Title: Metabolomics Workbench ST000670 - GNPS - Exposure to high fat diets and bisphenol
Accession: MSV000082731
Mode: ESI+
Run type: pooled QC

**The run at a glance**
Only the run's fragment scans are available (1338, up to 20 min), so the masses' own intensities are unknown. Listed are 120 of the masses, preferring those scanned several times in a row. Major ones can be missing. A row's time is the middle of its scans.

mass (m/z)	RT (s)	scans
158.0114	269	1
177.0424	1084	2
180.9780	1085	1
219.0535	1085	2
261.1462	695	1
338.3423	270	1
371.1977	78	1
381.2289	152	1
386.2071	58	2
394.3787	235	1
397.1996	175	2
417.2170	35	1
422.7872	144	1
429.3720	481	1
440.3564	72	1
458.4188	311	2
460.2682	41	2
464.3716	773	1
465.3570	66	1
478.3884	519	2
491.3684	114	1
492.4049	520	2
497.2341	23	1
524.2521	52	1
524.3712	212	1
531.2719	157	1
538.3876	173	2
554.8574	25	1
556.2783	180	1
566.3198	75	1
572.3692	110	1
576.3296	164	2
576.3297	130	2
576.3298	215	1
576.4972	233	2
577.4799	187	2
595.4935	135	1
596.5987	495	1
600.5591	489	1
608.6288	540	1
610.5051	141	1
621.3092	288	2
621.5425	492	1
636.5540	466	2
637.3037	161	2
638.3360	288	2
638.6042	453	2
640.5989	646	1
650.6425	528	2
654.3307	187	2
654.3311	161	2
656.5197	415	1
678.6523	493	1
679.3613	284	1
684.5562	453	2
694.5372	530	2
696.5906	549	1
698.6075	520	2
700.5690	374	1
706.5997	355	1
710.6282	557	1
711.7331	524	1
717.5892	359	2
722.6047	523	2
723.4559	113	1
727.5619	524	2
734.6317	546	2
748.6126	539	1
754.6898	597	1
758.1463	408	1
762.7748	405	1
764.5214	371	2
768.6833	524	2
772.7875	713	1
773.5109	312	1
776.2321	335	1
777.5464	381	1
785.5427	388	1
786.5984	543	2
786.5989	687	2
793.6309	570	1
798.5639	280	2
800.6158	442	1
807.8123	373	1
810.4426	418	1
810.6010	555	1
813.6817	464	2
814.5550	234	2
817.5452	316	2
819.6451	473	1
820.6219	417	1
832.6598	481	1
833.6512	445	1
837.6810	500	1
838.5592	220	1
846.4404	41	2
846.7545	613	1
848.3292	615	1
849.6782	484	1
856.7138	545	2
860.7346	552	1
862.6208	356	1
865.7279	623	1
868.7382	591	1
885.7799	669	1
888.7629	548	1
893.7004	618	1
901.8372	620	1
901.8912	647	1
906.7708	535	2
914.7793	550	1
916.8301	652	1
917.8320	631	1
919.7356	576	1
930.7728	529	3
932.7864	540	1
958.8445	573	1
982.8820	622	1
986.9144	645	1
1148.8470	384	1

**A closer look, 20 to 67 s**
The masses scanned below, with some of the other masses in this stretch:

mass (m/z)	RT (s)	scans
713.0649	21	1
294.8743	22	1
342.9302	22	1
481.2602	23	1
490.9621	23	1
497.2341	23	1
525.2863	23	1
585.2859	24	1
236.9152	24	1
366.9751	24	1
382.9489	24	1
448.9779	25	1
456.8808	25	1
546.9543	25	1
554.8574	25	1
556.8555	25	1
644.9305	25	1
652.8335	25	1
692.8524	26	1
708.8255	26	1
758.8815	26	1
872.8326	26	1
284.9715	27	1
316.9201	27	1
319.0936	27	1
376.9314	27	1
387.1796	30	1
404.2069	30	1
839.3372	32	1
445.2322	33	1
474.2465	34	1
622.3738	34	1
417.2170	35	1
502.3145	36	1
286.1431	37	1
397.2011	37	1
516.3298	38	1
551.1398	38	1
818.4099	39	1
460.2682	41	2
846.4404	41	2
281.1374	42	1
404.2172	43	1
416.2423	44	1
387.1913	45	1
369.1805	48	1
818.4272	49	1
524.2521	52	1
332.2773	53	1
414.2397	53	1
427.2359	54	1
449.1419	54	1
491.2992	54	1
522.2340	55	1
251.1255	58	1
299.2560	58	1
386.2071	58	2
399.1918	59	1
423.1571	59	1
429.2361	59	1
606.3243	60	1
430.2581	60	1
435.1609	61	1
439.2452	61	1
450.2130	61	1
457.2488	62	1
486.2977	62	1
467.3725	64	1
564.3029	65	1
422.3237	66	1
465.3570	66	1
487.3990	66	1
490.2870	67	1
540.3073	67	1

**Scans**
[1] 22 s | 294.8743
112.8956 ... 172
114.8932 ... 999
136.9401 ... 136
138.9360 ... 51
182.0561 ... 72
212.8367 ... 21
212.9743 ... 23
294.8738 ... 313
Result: Likely inorganic or metal-containing ion.

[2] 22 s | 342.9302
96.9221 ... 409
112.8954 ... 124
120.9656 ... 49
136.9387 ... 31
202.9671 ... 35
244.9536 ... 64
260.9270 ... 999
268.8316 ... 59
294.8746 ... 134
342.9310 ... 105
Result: Likely inorganic or metal-containing ion.

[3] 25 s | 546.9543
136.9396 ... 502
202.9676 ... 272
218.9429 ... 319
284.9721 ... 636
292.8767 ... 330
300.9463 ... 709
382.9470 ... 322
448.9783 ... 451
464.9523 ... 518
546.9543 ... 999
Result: Likely inorganic or metal-containing ion.

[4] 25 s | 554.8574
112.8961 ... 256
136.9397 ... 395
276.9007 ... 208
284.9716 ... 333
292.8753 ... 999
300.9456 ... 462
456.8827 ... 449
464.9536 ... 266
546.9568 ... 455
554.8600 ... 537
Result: Likely inorganic or metal-containing ion.

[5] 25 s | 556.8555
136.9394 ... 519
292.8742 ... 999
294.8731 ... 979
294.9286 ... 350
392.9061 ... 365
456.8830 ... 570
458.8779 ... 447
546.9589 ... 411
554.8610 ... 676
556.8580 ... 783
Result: Likely inorganic or metal-containing ion.

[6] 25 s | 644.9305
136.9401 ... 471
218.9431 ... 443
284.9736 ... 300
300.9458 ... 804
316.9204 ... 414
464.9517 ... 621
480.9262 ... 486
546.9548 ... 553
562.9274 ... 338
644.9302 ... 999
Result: Likely inorganic or metal-containing ion.

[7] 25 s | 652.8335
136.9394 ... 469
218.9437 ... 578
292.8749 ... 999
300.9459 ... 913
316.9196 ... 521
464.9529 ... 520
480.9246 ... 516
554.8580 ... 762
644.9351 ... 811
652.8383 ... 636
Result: Likely inorganic or metal-containing ion.

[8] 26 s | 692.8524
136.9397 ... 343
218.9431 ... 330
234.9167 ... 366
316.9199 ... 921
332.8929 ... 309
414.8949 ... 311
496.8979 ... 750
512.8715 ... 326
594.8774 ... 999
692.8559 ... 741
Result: Likely inorganic or metal-containing ion.

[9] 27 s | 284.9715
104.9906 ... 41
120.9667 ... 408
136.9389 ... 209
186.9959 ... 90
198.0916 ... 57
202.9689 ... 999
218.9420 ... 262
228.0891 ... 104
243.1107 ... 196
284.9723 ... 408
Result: Probably not a sample metabolite as such: salt cluster ion, C6H9O6Na3K+.

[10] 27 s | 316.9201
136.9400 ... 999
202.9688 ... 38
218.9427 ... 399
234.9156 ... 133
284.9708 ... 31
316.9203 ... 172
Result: Probably not a sample metabolite as such: salt cluster ion, C4H9O8PNaK2+.

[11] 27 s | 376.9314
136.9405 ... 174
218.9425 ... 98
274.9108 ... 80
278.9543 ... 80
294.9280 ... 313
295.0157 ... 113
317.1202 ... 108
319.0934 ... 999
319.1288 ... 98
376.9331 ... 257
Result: Likely inorganic or metal-containing ion.

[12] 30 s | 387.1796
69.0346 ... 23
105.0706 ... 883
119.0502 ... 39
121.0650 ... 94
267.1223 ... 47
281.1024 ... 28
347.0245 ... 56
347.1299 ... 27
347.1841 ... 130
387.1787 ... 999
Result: C22H27O6+; most likely C22H26O6 as [M+H]+. No structure assigned.
Possible structures for C22H26O6 [M+H]+ (probability): Cc1ccc(C2OC3COC(c4ccc(C)cc4)OC3C(C(O)CO)O2)cc1 (0.51) | Cc1ccc(C2OCC(C3OC(c4ccc(C)cc4)OC3C(O)CO)O2)cc1 (0.05) | Cc1ccc(C2OCC(C(O)C(O)C3COC(c4ccc(C)cc4)O3)O2)cc1 (0.04) | not listed (0.40)
Peak formulas, by exact mass: 105.0706 C8H9+ | 121.0650 C8H9O+ | 267.1223 C14H19O5+ | 387.1787 C22H27O6+ precursor

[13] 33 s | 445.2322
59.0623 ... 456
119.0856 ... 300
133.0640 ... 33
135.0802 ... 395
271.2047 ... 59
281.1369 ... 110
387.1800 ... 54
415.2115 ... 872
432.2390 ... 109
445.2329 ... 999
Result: Ion formula C24H33N2O6+; adduct and structure open. This ion alone may not settle the call.

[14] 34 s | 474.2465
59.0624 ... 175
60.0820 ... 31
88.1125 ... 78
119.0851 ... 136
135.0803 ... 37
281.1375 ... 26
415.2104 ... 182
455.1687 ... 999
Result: Small ions: 119.0851 C9H11+, 88.1125 C5H14N+. No formula scored well. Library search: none.

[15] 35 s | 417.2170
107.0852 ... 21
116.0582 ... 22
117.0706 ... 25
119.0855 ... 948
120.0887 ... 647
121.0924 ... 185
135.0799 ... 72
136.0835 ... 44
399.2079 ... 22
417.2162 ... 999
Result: Tentative formulas, best first: C26H29N2O3+, score 0.64. Top candidate: [M+H]+ of C26H28N2O3. If C26H29N2O3+: assigned product ions: 135.0799 C9H11O+, 119.0855 C9H11+. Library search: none.

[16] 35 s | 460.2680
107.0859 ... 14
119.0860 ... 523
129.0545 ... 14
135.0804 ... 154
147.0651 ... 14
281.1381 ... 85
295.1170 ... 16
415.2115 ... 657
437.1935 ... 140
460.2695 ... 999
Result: Best ion formula, uncertain: C26H38NO6+.
Peak formulas, by exact mass: 119.0860 C9H11+ | 135.0804 C9H11O+ | 281.1381 C15H21O5+ | 415.2115 C24H31O6+ (loss of C2H7N) | 460.2695 C26H38NO6+ precursor

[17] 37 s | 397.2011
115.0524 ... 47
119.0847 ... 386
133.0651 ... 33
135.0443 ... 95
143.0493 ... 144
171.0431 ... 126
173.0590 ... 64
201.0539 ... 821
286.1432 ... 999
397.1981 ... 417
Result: Ion formula C24H29O5+; adduct and structure open. This scan alone may not settle the call.
Possible structures for C24H30O6 [M+H-H2O]+ (probability): Dimethyldibenzylidene sorbitol, Cc1ccc(C2OC3COC(c4ccc(C)c(C)c4)OC3C(C(O)CO)O2)cc1C (0.17) | Cc1ccc(C)c(C2OC3COC(c4cc(C)ccc4C)OC3C(C(O)CO)O2)c1 (0.06) | not listed (0.77)
Peak formulas, by exact mass: 119.0847 C9H11+ | 135.0443 C8H7O2+ | 143.0493 C10H7O+ | 171.0431 C11H7O2+ | 173.0590 C11H9O2+ | 201.0539 C12H9O3+ | 397.1981 C24H29O5+ precursor

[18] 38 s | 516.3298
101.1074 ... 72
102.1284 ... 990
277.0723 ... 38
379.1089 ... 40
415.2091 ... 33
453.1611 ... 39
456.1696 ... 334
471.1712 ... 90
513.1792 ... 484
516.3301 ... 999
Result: Small ions: 102.1284 C6H16N+, 101.1074 C5H13N2+. No formula scored well. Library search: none.

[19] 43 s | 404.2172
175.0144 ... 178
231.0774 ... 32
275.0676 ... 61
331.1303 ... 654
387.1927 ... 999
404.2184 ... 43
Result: Likely metal adduct ion.

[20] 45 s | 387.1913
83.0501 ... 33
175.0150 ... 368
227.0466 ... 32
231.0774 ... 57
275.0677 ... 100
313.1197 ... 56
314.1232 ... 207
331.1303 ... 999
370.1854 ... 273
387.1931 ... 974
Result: Best ion formula, uncertain: C21H27N2O5+. This ion alone may not settle the call.
Peak formulas, by exact mass: 231.0774 C12H11N2O3+ | 275.0677 C13H11N2O5+ | 313.1197 C17H17N2O4+ (loss of C4H10O) | 331.1303 C17H19N2O5+ (loss of C4H8) | 387.1931 C21H27N2O5+ precursor

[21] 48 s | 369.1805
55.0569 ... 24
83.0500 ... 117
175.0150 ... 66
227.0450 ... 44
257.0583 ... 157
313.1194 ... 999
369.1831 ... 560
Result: Best ion formula, uncertain: C21H25N2O4+.
Peak formulas, by exact mass: 83.0500 C5H7O+ | 227.0450 C12H7N2O3+ | 313.1194 C17H17N2O4+ (loss of C4H8) | 369.1831 C21H25N2O4+ precursor

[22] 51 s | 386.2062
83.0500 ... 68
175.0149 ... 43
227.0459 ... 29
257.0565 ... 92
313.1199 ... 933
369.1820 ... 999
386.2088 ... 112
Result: Best ion formula, uncertain: C19H33NO5P+.
Peak formulas, by exact mass: 83.0500 C5H7O+ | 175.0149 C6H8O4P+ | 257.0565 C11H14O5P+ | 313.1199 C15H22O5P+ (loss of C4H11N) | 369.1820 C19H30O5P+ (loss of NH3) | 386.2088 C19H33NO5P+ precursor

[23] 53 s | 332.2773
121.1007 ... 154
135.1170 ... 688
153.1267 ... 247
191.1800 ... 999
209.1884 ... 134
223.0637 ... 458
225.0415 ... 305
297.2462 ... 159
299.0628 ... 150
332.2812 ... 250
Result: Small ions: 121.1007 C9H13+. No formula scored well. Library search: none.

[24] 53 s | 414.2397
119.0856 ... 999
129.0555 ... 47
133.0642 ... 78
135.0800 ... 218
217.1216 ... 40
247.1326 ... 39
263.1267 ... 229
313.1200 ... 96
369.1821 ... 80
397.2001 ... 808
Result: Small ions: 119.0856 C9H11+. Tentative formulas, best first: C21H37NO5P+, score 0.15. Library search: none.

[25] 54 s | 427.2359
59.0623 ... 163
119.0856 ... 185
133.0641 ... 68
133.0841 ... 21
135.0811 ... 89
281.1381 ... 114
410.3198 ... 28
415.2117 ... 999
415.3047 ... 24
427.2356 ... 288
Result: Small ions: 135.0811 C9H11O+, 119.0856 C9H11+. No formula scored well. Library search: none.

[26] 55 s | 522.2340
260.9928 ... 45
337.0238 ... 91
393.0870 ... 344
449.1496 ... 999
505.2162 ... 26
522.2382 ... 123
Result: Tentative formulas, best first: C23H40NO10S+, score 0.17. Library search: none.

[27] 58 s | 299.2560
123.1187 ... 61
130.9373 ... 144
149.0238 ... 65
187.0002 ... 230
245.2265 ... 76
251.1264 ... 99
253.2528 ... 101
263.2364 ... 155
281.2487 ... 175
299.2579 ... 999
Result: C18H35O3+; most likely C18H34O3 as [M+H]+. No structure assigned.

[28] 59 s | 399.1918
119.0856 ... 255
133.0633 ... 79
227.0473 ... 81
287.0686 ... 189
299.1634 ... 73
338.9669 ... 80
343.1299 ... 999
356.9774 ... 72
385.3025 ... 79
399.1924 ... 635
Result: Losses from the precursor: C4H8 to 343.1299. Small ions: 119.0856 C9H11+. No formula scored well. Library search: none.

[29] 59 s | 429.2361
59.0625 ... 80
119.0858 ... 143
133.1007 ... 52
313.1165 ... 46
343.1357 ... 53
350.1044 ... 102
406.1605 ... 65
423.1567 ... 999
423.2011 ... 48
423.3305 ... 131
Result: Small ions: 133.1007 C10H13+, 119.0858 C9H11+. No formula scored well. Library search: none.

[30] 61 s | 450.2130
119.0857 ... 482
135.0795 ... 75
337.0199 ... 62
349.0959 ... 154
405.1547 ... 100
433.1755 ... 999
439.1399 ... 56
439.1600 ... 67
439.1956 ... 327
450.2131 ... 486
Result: Losses from the precursor: C2H7N to 405.1547. Small ions: 119.0857 C9H11+. No formula scored well. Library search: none.

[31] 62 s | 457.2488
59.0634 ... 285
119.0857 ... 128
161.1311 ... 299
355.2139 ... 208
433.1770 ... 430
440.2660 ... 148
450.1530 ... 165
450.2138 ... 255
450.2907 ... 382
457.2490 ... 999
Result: Small ions: 119.0857 C9H11+. No formula scored well. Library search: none.

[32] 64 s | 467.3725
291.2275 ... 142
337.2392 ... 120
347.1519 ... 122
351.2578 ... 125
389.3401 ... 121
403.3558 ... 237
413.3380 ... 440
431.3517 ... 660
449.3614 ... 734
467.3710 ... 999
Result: Best ion formula, uncertain: C28H51O5+.
Peak formulas, by exact mass: 337.2392 C20H33O4+ | 389.3401 C26H45O2+ (loss of C2H6O3) | 403.3558 C27H47O2+ (loss of CH2O2 + H2O) | 431.3517 C28H47O3+ (loss of 2 H2O) | 449.3614 C28H49O4+ (loss of H2O) | 467.3710 C28H51O5+ precursor

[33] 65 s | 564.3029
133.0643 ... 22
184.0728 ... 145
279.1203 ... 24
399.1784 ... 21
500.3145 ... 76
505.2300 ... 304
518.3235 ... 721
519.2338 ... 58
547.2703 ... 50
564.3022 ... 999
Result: Losses from the precursor: C3H9N to 505.2300. Tentative formulas, best first: C28H48NNaO7P+, score 0.20. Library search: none.

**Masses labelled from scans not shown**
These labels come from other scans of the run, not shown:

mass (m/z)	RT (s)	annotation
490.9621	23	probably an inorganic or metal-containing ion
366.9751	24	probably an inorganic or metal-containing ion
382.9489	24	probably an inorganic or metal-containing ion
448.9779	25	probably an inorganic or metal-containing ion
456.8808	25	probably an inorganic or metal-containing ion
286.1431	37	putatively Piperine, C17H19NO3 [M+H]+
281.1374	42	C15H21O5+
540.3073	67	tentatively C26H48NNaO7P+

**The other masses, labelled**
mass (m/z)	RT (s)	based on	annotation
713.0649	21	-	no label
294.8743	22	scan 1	probably an inorganic or metal-containing ion
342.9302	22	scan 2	probably an inorganic or metal-containing ion
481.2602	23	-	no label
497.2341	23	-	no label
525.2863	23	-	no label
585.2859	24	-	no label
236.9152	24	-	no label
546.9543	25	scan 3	probably an inorganic or metal-containing ion
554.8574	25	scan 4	probably an inorganic or metal-containing ion
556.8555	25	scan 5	probably an inorganic or metal-containing ion
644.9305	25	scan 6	probably an inorganic or metal-containing ion
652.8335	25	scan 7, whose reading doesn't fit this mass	no label
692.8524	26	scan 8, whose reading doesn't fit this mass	no label
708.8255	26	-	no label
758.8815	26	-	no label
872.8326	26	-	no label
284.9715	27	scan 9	probably a salt cluster ion
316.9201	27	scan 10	probably a salt cluster ion
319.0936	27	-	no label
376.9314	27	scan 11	probably an inorganic or metal-containing ion
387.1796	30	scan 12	probably C22H26O6 [M+H]+
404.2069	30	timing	probably [M+NH4]+ of the molecule that gives 387.1796 (C22H26O6)
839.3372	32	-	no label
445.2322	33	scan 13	probably C24H33N2O6+
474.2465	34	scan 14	no label
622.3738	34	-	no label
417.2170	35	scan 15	no label
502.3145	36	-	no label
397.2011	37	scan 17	probably C24H29O5+
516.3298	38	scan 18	no label
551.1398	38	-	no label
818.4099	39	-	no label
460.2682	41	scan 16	tentatively C26H38NO6+
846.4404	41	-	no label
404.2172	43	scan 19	probably a metal adduct ion
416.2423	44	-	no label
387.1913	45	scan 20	tentatively C21H27N2O5+
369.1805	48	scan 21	tentatively C21H25N2O4+
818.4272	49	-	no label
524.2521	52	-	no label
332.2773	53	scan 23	no label
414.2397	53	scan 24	no label
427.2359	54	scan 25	no label
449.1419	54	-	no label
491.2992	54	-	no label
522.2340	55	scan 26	no label
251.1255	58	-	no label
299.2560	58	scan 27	probably C18H34O3 [M+H]+
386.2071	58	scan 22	tentatively C19H33NO5P+
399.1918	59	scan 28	no label
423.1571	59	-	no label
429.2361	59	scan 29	no label
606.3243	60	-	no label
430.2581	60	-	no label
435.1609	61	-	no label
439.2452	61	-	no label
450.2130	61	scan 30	no label
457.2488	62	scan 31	no label
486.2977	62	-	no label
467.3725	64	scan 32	tentatively C28H51O5+
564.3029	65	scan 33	no label
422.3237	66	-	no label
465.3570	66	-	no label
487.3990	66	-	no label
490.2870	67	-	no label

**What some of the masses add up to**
- At 30 s, 2 masses probably come from one molecule, C22H26O6: 387.1796 [M+H]+ and 404.2069 [M+NH4]+.